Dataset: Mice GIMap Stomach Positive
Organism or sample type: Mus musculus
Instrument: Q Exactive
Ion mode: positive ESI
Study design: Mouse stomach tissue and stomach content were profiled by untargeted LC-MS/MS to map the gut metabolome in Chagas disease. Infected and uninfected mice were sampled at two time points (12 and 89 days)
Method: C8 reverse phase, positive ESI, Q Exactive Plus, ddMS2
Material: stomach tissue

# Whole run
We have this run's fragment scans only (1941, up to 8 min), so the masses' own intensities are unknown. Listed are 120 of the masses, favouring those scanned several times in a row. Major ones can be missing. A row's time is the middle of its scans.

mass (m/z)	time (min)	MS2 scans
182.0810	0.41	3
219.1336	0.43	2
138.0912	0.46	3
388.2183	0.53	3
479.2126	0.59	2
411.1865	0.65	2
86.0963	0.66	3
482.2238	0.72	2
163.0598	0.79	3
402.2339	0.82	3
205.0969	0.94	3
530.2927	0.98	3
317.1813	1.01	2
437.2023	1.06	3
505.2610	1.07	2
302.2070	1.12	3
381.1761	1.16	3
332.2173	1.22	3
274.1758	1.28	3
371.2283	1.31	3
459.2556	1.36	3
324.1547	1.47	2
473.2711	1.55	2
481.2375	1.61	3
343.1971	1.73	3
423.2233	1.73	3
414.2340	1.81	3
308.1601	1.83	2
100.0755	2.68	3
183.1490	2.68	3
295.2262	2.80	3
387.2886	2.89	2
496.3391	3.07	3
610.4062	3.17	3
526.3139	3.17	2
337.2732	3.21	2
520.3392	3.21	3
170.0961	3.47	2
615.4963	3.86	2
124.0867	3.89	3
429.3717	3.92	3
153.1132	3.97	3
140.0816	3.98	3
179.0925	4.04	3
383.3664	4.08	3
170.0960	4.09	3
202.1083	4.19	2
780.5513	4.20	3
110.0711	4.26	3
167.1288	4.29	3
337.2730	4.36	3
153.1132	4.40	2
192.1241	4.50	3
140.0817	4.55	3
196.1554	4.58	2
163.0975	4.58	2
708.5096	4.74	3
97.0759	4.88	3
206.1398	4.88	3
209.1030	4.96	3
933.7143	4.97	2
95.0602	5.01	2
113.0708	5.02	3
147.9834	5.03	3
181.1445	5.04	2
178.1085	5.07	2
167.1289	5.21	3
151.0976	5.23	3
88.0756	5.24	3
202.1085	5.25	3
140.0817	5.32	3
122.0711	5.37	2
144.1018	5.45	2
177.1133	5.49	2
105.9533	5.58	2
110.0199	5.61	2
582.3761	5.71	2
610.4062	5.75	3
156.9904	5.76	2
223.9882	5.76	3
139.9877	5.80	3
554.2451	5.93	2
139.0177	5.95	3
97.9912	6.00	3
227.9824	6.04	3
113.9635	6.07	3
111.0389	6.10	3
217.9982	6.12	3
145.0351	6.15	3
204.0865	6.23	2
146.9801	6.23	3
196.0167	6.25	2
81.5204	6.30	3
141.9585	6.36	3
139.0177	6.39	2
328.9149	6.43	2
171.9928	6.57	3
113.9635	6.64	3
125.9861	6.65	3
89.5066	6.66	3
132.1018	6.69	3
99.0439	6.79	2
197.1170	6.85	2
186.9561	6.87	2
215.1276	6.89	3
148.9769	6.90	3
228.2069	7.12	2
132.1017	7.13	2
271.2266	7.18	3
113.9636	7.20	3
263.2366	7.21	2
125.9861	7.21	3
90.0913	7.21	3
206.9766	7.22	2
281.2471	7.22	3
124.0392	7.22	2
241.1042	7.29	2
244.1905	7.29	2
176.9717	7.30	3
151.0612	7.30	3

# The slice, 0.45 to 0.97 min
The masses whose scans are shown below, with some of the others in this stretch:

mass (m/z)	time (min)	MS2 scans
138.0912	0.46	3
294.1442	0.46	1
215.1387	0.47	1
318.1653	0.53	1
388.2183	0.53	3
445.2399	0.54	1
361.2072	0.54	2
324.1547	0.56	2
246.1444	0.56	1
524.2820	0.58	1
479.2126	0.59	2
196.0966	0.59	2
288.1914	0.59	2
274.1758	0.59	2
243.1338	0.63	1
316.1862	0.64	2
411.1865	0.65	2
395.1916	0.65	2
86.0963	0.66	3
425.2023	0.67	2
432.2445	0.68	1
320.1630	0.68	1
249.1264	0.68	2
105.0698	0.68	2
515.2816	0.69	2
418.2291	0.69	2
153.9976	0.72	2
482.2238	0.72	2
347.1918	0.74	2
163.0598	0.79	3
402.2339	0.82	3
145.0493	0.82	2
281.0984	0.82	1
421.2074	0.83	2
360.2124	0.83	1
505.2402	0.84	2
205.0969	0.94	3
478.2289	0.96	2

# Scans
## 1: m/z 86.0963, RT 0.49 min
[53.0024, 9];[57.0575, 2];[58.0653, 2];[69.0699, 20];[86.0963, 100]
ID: Ion C5H12N+, likely [M+H]+ of C5H11N; structure open.
Ranked candidates for C5H11N [M+H]+: Piperidine, C1CCNCC1, p=0.19 | pent-1-en-2-amine, C=C(N)CCC, p=0.08 | 3-methylbutan-1-imine, CC(C)CC=N, p=0.08 | not listed, p=0.65
Peak assignments: 86.0963 C5H12N+ precursor | 69.0699 C5H9+ loss of NH3 | 58.0653 C3H8N+ loss of C2H4

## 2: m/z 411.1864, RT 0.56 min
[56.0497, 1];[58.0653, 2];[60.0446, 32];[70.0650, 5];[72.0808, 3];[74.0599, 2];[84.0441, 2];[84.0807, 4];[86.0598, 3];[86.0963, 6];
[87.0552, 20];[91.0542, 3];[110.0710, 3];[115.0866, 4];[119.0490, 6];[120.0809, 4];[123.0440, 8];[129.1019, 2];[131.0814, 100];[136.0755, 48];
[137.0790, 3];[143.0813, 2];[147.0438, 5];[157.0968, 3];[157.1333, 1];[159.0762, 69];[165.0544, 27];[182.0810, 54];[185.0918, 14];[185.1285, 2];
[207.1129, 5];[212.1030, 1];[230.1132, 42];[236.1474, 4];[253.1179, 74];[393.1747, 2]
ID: Ion C18H27N4O7+, likely [M+H]+ of C18H26N4O7; structure open. Class: Polypeptides.
Ranked candidates for C18H26N4O7 [M+H]+: CC(NC(=O)C(N)CO)C(=O)NC(C)C(=O)NC(Cc1ccc(O)cc1)C(=O)O (in silico), p=0.19 | not listed, p=0.81
Peak assignments: 253.1179 C12H17N2O4+ | 230.1132 C9H16N3O4+ | 207.1129 C11H15N2O2+ | 185.0918 C8H13N2O3+ | 182.0810 C9H12NO3+ | 165.0544 C9H9O3+ | 159.0762 C6H11N2O3+ | 147.0438 C9H7O2+ | 136.0755 C8H10NO+ | 131.0814 C5H11N2O2+ | 123.0440 C7H7O2+ | 119.0490 C8H7O+ | 115.0866 C5H11N2O+ | 87.0552 C3H7N2O+ | 86.0963 C5H12N+ | 84.0807 C5H10N+ | 70.0650 C4H8N+ | 60.0446 C2H6NO+

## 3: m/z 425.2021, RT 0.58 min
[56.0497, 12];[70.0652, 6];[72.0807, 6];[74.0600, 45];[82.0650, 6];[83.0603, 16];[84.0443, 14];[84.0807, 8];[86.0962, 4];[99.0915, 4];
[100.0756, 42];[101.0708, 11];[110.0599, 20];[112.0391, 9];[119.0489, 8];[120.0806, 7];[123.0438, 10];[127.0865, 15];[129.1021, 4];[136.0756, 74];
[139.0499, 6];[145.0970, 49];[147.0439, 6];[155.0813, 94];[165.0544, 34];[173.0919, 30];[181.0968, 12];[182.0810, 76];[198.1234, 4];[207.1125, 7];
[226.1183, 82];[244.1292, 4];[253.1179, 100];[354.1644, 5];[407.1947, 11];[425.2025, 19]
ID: Ion C19H29N4O7+, likely [M+H]+ of C19H28N4O7; structure open. Class: Polypeptides.
Ranked candidates for C19H28N4O7 [M+H]+: CC(N)C(=O)NC(C(=O)NC(C)C(=O)NC(Cc1ccc(O)cc1)C(=O)O)C(C)O (in silico), p=0.18 | CC(NC(=O)C(C)NC(=O)C(N)C(C)O)C(=O)NC(Cc1ccc(O)cc1)C(=O)O (in silico), p=0.03 | not listed, p=0.79
Peak assignments: 425.2025 C19H29N4O7+ precursor | 253.1179 C12H17N2O4+ | 226.1183 C10H16N3O3+ | 207.1125 C11H15N2O2+ | 182.0810 C9H12NO3+ | 181.0968 C9H13N2O2+ | 173.0919 C7H13N2O3+ | 165.0544 C9H9O3+ | 155.0813 C7H11N2O2+ | 147.0439 C9H7O2+ | 145.0970 C6H13N2O2+ | 139.0499 C6H7N2O2+ | 136.0756 C8H10NO+ | 127.0865 C6H11N2O+ | 123.0438 C7H7O2+ | 120.0806 C8H10N+ | 119.0489 C8H7O+ | 112.0391 C5H6NO2+ | 110.0599 C6H8NO+ | 101.0708 C4H9N2O+ | 100.0756 C5H10NO+ | 99.0915 C5H11N2+ | 86.0962 C5H12N+ | 84.0807 C5H10N+ | 84.0443 C4H6NO+ | 83.0603 C4H7N2+ | 82.0650 C5H8N+ | 74.0600 C3H8NO+ | 72.0807 C4H10N+ | 70.0652 C4H8N+ | 56.0497 C3H6N+

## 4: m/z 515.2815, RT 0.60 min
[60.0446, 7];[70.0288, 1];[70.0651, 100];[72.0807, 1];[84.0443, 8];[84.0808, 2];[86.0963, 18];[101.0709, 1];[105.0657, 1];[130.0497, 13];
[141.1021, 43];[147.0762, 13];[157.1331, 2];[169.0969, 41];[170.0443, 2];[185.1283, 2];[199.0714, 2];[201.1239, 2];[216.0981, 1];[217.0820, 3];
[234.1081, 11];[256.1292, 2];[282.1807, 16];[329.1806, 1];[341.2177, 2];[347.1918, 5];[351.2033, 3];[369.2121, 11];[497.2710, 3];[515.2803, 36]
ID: Ion C22H39N6O8+, likely [M+H]+ of C22H38N6O8; structure open. Class: Polypeptides.
Ranked candidates for C22H38N6O8 [M+H]+: CC(C)CC(NC(=O)C(C)NC(=O)C1CCCN1)C(=O)NC(CO)C(=O)NC(CCC(N)=O)C(=O)O (in silico), p=0.15 | not listed, p=0.85
Peak assignments: 515.2803 C22H39N6O8+ precursor | 369.2121 C17H29N4O5+ | 347.1918 C14H27N4O6+ | 282.1807 C14H24N3O3+ | 234.1081 C8H16N3O5+ | 169.0969 C8H13N2O2+ | 147.0762 C5H11N2O3+ | 141.1021 C7H13N2O+ | 130.0497 C5H8NO3+ | 86.0963 C5H12N+ | 84.0443 C4H6NO+ | 70.0651 C4H8N+ | 60.0446 C2H6NO+

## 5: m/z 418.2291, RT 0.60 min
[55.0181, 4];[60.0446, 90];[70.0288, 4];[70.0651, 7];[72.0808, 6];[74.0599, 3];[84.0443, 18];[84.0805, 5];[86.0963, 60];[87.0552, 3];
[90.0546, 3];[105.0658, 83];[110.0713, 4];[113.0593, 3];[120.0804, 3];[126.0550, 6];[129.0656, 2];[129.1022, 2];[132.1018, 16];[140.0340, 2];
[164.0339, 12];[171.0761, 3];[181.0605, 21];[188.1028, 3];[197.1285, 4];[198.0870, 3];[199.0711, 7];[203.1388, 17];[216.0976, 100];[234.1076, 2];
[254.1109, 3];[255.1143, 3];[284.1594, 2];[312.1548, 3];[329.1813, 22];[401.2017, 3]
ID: Ion C17H32N5O7+, likely [M+H]+ of C17H31N5O7; structure open.
Ranked candidates for C17H31N5O7 [M+H]+: CC(C)CC(NC(=O)C(CCC(N)=O)NC(=O)C(N)CO)C(=O)NC(C)C(=O)O (in silico), p=0.15 | not listed, p=0.85
Peak assignments: 329.1813 C14H25N4O5+ loss of C3H7NO2 | 216.0976 C8H14N3O4+ | 203.1388 C9H19N2O3+ | 199.0711 C8H11N2O4+ | 197.1285 C10H17N2O2+ | 181.0605 C8H9N2O3+ | 164.0339 C8H6NO3+ | 132.1018 C6H14NO2+ | 126.0550 C6H8NO2+ | 105.0658 C3H9N2O2+ | 86.0963 C5H12N+ | 84.0805 C5H10N+ | 84.0443 C4H6NO+ | 72.0808 C4H10N+ | 70.0651 C4H8N+ | 60.0446 C2H6NO+ | 55.0181 C3H3O+

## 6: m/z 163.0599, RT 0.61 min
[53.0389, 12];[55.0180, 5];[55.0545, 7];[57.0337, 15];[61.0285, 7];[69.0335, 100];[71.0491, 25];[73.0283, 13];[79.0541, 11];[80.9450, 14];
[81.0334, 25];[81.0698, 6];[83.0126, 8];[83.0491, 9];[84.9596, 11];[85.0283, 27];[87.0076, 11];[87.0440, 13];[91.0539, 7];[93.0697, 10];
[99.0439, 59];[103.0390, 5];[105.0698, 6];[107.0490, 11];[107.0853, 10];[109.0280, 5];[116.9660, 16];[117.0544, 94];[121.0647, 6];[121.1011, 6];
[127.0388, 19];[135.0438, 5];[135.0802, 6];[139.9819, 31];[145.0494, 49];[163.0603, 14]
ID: Ion formula C6H11O5+; adduct and structure open.
Peak assignments: 163.0603 C6H11O5+ precursor | 145.0494 C6H9O4+ loss of H2O | 127.0388 C6H7O3+ loss of 2 H2O | 117.0544 C5H9O3+ loss of CH2O2 | 109.0280 C6H5O2+ loss of 3 H2O | 103.0390 C4H7O3+ loss of C2H4O2 | 99.0439 C5H7O2+ loss of CH2O2 + H2O | 87.0440 C4H7O2+ loss of C2H4O3 | 87.0076 C3H3O3+ loss of C3H8O2 | 85.0283 C4H5O2+ loss of C2H6O3 | 83.0491 C5H7O+ loss of CH4O4 | 83.0126 C4H3O2+ | 81.0334 C5H5O+ | 73.0283 C3H5O2+ loss of C3H6O3 | 71.0491 C4H7O+ loss of C2H4O4 | 69.0335 C4H5O+ loss of C2H6O4 | 61.0285 C2H5O2+ | 57.0337 C3H5O+ | 55.0545 C4H7+ | 55.0180 C3H3O+ | 53.0389 C4H5+

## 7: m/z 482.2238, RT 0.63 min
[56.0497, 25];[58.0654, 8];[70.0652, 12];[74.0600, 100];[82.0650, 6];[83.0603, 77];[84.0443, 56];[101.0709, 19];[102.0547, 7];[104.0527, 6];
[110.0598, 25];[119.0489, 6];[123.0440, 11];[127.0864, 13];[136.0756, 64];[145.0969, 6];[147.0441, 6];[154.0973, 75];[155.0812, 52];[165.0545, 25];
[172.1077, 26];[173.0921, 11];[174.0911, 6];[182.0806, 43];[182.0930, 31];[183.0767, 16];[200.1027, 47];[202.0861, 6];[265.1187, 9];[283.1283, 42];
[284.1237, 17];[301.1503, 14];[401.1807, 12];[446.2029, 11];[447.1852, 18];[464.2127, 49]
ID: Ion C21H32N5O8+, likely [M+H]+ of C21H31N5O8; structure open. Class: Polypeptides.
Ranked candidates for C21H31N5O8 [M+H]+: CC(NC(=O)C(N)CCC(N)=O)C(=O)NC(C(=O)NC(Cc1ccc(O)cc1)C(=O)O)C(C)O (in silico), p=0.23 | not listed, p=0.77
Peak assignments: 464.2127 C21H30N5O7+ loss of H2O | 446.2029 C21H28N5O6+ loss of 2 H2O | 401.1807 C20H25N4O5+ | 301.1503 C12H21N4O5+ | 284.1237 C12H18N3O5+ | 283.1283 C13H19N2O5+ | 265.1187 C13H17N2O4+ | 202.0861 C12H12NO2+ | 200.1027 C8H14N3O3+ | 183.0767 C8H11N2O3+ | 182.0930 C8H12N3O2+ | 182.0806 C9H12NO3+ | 174.0911 C11H12NO+ | 173.0921 C7H13N2O3+ | 172.1077 C7H14N3O2+ | 165.0545 C9H9O3+ | 155.0812 C7H11N2O2+ | 154.0973 C7H12N3O+ | 147.0441 C9H7O2+ | 145.0969 C6H13N2O2+ | 136.0756 C8H10NO+ | 127.0864 C6H11N2O+ | 123.0440 C7H7O2+ | 119.0489 C8H7O+ | 110.0598 C6H8NO+ | 102.0547 C4H8NO2+ | 101.0709 C4H9N2O+ | 84.0443 C4H6NO+ | 83.0603 C4H7N2+ | 82.0650 C5H8N+ | 74.0600 C3H8NO+ | 70.0652 C4H8N+ | 58.0654 C3H8N+ | 56.0497 C3H6N+

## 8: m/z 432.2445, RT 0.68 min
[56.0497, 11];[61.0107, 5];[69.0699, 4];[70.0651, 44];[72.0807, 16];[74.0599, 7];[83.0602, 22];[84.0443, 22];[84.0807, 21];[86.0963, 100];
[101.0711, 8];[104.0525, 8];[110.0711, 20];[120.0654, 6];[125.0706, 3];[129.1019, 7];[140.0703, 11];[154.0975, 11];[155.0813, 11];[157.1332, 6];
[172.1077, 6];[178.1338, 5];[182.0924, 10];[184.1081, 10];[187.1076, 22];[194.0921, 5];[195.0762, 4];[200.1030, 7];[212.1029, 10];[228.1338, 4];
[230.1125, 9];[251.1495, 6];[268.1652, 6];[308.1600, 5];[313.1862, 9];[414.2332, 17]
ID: Ion C18H34N5O7+, likely [M+H]+ of C18H33N5O7; structure open.
Ranked candidates for C18H33N5O7 [M+H]+: CC(C)CC(NC(=O)C(C)NC(=O)C(NC(=O)C(N)CCC(N)=O)C(C)O)C(=O)O (in silico), p=0.09 | CCC(C)C(NC(=O)C(C)NC(=O)C(NC(=O)C(N)CCC(N)=O)C(C)O)C(=O)O (in silico), p=0.03 | not listed, p=0.88
Peak assignments: 414.2332 C18H32N5O6+ loss of H2O | 313.1862 C14H25N4O4+ | 308.1600 C15H22N3O4+ | 268.1652 C13H22N3O3+ | 230.1125 C9H16N3O4+ | 228.1338 C10H18N3O3+ | 212.1029 C9H14N3O3+ | 200.1030 C8H14N3O3+ | 195.0762 C9H11N2O3+ | 194.0921 C9H12N3O2+ | 187.1076 C8H15N2O3+ | 184.1081 C8H14N3O2+ | 182.0924 C8H12N3O2+ | 178.1338 C10H16N3+ | 172.1077 C7H14N3O2+ | 157.1332 C8H17N2O+ | 155.0813 C7H11N2O2+ | 154.0975 C7H12N3O+ | 140.0703 C7H10NO2+ | 129.1019 C6H13N2O+ | 120.0654 C4H10NO3+ | 110.0711 C5H8N3+ | 101.0711 C4H9N2O+ | 86.0963 C5H12N+ | 84.0807 C5H10N+ | 84.0443 C4H6NO+ | 83.0602 C4H7N2+ | 74.0599 C3H8NO+ | 72.0807 C4H10N+ | 70.0651 C4H8N+ | 69.0699 C5H9+ | 56.0497 C3H6N+

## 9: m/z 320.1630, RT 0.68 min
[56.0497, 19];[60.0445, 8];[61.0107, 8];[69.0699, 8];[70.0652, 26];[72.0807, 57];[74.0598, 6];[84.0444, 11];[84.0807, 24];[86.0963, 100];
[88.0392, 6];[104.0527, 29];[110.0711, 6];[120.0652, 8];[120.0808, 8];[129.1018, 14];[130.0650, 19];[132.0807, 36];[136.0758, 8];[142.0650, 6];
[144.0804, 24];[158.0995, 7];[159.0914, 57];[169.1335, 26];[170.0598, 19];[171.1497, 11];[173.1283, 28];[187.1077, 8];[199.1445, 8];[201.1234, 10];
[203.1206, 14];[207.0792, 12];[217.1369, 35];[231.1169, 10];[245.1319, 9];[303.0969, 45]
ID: Ion C13H26N3O4S+, likely [M+H]+ of C13H25N3O4S; structure open. Class: Carboxylic acids and derivatives.
Ranked candidates for C13H25N3O4S [M+H]+: Leu-Met-Gly, CSCCC(NC(=O)C(N)CC(C)C)C(=O)NCC(=O)O, p=0.23 | Met-Leu-Gly, CSCCC(N)C(=O)NC(CC(C)C)C(=O)NCC(=O)O, p=0.16 | Leu-Gly-Met, CSCCC(NC(=O)CNC(=O)C(N)CC(C)C)C(=O)O, p=0.05 | not listed, p=0.56
Peak assignments: 245.1319 C11H21N2O2S+ loss of C2H5NO2 | 231.1169 C10H19N2O2S+ loss of C3H7NO2 | 217.1369 C10H21N2OS+ | 207.0792 C7H15N2O3S+ | 203.1206 C9H19N2OS+ | 201.1234 C9H17N2O3+ | 199.1445 C10H19N2O2+ | 187.1077 C8H15N2O3+ | 173.1283 C8H17N2O2+ | 171.1497 C9H19N2O+ | 169.1335 C9H17N2O+ | 159.0914 C10H11N2+ | 158.0995 C8H16NS+ | 144.0804 C10H10N+ | 142.0650 C10H8N+ | 136.0758 C8H10NO+ | 132.0807 C9H10N+ | 130.0650 C9H8N+ | 129.1018 C6H13N2O+ | 120.0808 C8H10N+ | 120.0652 C4H10NO3+ | 110.0711 C5H8N3+ | 104.0527 C4H10NS+ | 88.0392 C3H6NO2+ | 86.0963 C5H12N+ | 84.0807 C5H10N+ | 84.0444 C4H6NO+ | 74.0598 C3H8NO+ | 72.0807 C4H10N+ | 70.0652 C4H8N+ | 69.0699 C5H9+ | 61.0107 C2H5S+ | 60.0445 C2H6NO+ | 56.0497 C3H6N+

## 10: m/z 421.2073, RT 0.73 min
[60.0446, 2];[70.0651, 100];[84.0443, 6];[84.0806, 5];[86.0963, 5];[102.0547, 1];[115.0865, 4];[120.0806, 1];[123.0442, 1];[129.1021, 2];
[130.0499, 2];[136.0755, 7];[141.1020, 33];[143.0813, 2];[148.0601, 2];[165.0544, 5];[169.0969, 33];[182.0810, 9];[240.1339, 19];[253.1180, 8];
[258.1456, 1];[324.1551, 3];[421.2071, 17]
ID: Ion C20H29N4O6+, likely [M+H]+ of C20H28N4O6; structure open. Class: Polypeptides.
Ranked candidates for C20H28N4O6 [M+H]+: CC(NC(=O)C(C)NC(=O)C1CCCN1)C(=O)NC(Cc1ccc(O)cc1)C(=O)O (in silico), p=0.22 | not listed, p=0.78
Peak assignments: 421.2071 C20H29N4O6+ precursor | 253.1180 C12H17N2O4+ | 240.1339 C11H18N3O3+ | 182.0810 C9H12NO3+ | 169.0969 C8H13N2O2+ | 165.0544 C9H9O3+ | 141.1020 C7H13N2O+ | 136.0755 C8H10NO+ | 115.0865 C5H11N2O+ | 86.0963 C5H12N+ | 84.0806 C5H10N+ | 84.0443 C4H6NO+ | 70.0651 C4H8N+

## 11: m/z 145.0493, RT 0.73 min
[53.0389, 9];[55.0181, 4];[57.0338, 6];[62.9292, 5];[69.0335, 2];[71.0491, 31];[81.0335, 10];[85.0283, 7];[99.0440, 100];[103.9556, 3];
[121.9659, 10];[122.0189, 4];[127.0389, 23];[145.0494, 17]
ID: Ion formula C6H9O4+; adduct and structure open.
Peak assignments: 145.0494 C6H9O4+ precursor | 127.0389 C6H7O3+ loss of H2O | 99.0440 C5H7O2+ loss of CH2O2 | 85.0283 C4H5O2+ loss of C2H4O2 | 81.0335 C5H5O+ loss of CH2O2 + H2O | 71.0491 C4H7O+ loss of C2H2O3 | 57.0338 C3H5O+ loss of C3H4O3 | 53.0389 C4H5+ loss of C2H4O4

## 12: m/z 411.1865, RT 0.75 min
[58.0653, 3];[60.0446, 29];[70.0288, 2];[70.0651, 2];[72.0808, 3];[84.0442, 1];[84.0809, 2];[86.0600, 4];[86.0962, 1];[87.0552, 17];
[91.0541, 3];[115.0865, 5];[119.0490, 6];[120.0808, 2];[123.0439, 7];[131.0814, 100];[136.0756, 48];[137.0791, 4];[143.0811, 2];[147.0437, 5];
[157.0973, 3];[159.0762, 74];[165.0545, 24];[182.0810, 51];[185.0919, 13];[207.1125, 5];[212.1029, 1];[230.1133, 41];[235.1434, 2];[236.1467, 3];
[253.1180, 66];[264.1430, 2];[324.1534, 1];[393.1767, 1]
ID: Ion C18H27N4O7+, likely [M+H]+ of C18H26N4O7; structure open. Class: Polypeptides.
Ranked candidates for C18H26N4O7 [M+H]+: CC(NC(=O)C(N)CO)C(=O)NC(C)C(=O)NC(Cc1ccc(O)cc1)C(=O)O (in silico), p=0.19 | not listed, p=0.81
Peak assignments: 253.1180 C12H17N2O4+ | 230.1133 C9H16N3O4+ | 207.1125 C11H15N2O2+ | 185.0919 C8H13N2O3+ | 182.0810 C9H12NO3+ | 165.0545 C9H9O3+ | 159.0762 C6H11N2O3+ | 147.0437 C9H7O2+ | 136.0756 C8H10NO+ | 131.0814 C5H11N2O2+ | 123.0439 C7H7O2+ | 119.0490 C8H7O+ | 115.0865 C5H11N2O+ | 87.0552 C3H7N2O+ | 60.0446 C2H6NO+

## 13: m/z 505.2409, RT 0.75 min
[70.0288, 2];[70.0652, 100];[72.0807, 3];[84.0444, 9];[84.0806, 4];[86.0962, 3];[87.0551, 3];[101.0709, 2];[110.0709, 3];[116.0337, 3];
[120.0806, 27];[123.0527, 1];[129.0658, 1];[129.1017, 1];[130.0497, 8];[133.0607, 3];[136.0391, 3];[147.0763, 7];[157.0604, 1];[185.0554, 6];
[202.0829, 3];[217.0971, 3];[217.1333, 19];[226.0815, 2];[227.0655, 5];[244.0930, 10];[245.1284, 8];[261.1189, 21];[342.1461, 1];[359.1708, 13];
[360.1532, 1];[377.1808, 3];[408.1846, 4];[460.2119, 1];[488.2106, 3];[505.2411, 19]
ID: Ion C23H33N6O7+, likely [M+H]+ of C23H32N6O7; structure open. Class: Polypeptides.
Ranked candidates for C23H32N6O7 [M+H]+: NC(=O)CCC(NC(=O)C(CC(N)=O)NC(=O)C(Cc1ccccc1)NC(=O)C1CCCN1)C(=O)O (in silico), p=0.22 | not listed, p=0.78
Peak assignments: 505.2411 C23H33N6O7+ precursor | 359.1708 C18H23N4O4+ | 261.1189 C9H17N4O5+ | 245.1284 C14H17N2O2+ | 244.0930 C9H14N3O5+ | 227.0655 C9H11N2O5+ | 217.1333 C13H17N2O+ | 185.0554 C7H9N2O4+ | 147.0763 C5H11N2O3+ | 130.0497 C5H8NO3+ | 120.0806 C8H10N+ | 84.0444 C4H6NO+ | 70.0652 C4H8N+

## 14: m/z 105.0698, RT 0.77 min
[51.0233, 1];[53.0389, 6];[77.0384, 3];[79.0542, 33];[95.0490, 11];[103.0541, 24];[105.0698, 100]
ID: Ion formula C8H9+; adduct and structure open. Possibly formed in the source.
Peak assignments: 105.0698 C8H9+ precursor | 79.0542 C6H7+ loss of C2H2 | 77.0384 C6H5+ loss of C2H4 | 53.0389 C4H5+ loss of C4H4

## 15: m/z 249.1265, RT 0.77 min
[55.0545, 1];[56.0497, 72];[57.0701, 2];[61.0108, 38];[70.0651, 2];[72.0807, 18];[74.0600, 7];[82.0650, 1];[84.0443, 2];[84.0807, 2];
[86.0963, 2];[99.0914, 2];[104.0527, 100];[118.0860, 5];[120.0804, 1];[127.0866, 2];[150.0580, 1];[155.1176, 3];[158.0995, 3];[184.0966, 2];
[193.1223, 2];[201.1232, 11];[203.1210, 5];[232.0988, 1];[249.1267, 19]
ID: Putatively met-val (C10H20N2O3S, [M+H]+): CSCCC(N)C(=O)NC(C(=O)O)C(C)C. Compound class: Organic acids and derivatives > Carboxylic acids and derivatives.
Peak assignments: 249.1267 C10H21N2O3S+ precursor | 203.1210 C9H19N2OS+ loss of CH2O2 | 201.1232 C9H17N2O3+ loss of CH4S | 184.0966 C9H14NO3+ | 158.0995 C8H16NS+ loss of C2H5NO3 | 155.1176 C8H15N2O+ loss of C2H6O2S | 127.0866 C6H11N2O+ | 120.0804 C8H10N+ | 118.0860 C5H12NO2+ (*NC(C(=O)O)C(C)C) | 104.0527 C4H10NS+ (*C(N)CCSC) | 86.0963 C5H12N+ | 84.0807 C5H10N+ | 84.0443 C4H6NO+ | 74.0600 C3H8NO+ | 72.0807 C4H10N+ valine immonium | 70.0651 C4H8N+ | 61.0108 C2H5S+ | 56.0497 C3H6N+ | 55.0545 C4H7+

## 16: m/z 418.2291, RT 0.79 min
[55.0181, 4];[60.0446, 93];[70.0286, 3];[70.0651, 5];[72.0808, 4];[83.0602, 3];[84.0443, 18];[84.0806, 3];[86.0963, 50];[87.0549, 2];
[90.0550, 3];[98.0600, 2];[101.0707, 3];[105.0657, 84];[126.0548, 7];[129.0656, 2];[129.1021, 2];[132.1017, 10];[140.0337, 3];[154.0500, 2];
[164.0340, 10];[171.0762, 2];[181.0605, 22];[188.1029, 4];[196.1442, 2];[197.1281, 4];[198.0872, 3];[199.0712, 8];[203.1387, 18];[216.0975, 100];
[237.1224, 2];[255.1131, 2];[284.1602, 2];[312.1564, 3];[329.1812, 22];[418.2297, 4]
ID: Ion C17H32N5O7+, likely [M+H]+ of C17H31N5O7; structure open.
Ranked candidates for C17H31N5O7 [M+H]+: CC(C)CC(NC(=O)C(CCC(N)=O)NC(=O)C(N)CO)C(=O)NC(C)C(=O)O (in silico), p=0.15 | not listed, p=0.85
Peak assignments: 418.2297 C17H32N5O7+ precursor | 329.1812 C14H25N4O5+ loss of C3H7NO2 | 216.0975 C8H14N3O4+ | 203.1387 C9H19N2O3+ | 199.0712 C8H11N2O4+ | 188.1029 C7H14N3O3+ | 181.0605 C8H9N2O3+ | 164.0340 C8H6NO3+ | 132.1017 C6H14NO2+ | 126.0548 C6H8NO2+ | 105.0657 C3H9N2O2+ | 86.0963 C5H12N+ | 84.0443 C4H6NO+ | 72.0808 C4H10N+ | 70.0651 C4H8N+ | 60.0446 C2H6NO+ | 55.0181 C3H3O+

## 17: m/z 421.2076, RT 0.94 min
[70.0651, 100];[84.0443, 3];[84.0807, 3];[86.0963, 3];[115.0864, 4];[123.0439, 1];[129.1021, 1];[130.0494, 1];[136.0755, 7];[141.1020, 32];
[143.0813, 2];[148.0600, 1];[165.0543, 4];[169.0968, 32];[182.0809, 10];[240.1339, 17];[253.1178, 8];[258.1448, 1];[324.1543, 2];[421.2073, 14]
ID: Ion C20H29N4O6+, likely [M+H]+ of C20H28N4O6; structure open. Class: Polypeptides.
Ranked candidates for C20H28N4O6 [M+H]+: CC(NC(=O)C(C)NC(=O)C1CCCN1)C(=O)NC(Cc1ccc(O)cc1)C(=O)O (in silico), p=0.22 | not listed, p=0.78
Peak assignments: 421.2073 C20H29N4O6+ precursor | 253.1178 C12H17N2O4+ | 240.1339 C11H18N3O3+ | 182.0809 C9H12NO3+ | 169.0968 C8H13N2O2+ | 165.0543 C9H9O3+ | 141.1020 C7H13N2O+ | 136.0755 C8H10NO+ | 115.0864 C5H11N2O+ | 70.0651 C4H8N+

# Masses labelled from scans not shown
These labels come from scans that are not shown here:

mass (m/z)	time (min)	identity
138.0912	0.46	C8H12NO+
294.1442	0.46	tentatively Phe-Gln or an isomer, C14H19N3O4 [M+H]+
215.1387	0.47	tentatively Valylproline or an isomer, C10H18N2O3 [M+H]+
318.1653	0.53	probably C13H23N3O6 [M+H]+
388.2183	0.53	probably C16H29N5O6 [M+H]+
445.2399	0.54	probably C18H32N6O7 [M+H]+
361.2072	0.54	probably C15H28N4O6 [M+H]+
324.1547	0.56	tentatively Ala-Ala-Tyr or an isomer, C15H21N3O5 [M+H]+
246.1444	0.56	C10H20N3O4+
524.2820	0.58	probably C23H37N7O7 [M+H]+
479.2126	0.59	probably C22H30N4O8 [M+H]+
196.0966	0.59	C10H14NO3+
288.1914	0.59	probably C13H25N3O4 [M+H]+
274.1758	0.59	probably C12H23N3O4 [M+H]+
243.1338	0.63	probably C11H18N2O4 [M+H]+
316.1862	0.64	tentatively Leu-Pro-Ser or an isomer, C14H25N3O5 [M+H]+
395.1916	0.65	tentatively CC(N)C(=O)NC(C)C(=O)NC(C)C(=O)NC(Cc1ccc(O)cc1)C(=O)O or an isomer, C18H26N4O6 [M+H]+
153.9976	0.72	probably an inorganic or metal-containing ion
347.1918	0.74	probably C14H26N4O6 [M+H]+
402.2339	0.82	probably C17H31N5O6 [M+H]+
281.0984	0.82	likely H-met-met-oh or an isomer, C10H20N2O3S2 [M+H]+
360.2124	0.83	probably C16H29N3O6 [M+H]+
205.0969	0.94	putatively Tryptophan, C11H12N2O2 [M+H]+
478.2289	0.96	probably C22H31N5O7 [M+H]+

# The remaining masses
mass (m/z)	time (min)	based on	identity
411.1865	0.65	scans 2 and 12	probably C18H26N4O7 [M+H]+
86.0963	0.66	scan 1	probably C5H11N [M+H]+
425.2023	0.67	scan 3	probably C19H28N4O7 [M+H]+
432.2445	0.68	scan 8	probably C18H33N5O7 [M+H]+
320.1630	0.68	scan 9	probably C13H25N3O4S [M+H]+
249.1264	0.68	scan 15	putatively met-val, C10H20N2O3S [M+H]+
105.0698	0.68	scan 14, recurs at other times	C8H9+ (perhaps background, or a peak's tail)
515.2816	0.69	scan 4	probably C22H38N6O8 [M+H]+
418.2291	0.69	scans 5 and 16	probably C17H31N5O7 [M+H]+
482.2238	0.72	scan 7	probably C21H31N5O8 [M+H]+
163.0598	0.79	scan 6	C6H11O5+
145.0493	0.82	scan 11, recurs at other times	C6H9O4+ (perhaps background, or a peak's tail)
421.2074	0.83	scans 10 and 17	probably C20H28N4O6 [M+H]+
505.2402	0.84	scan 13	probably C23H32N6O7 [M+H]+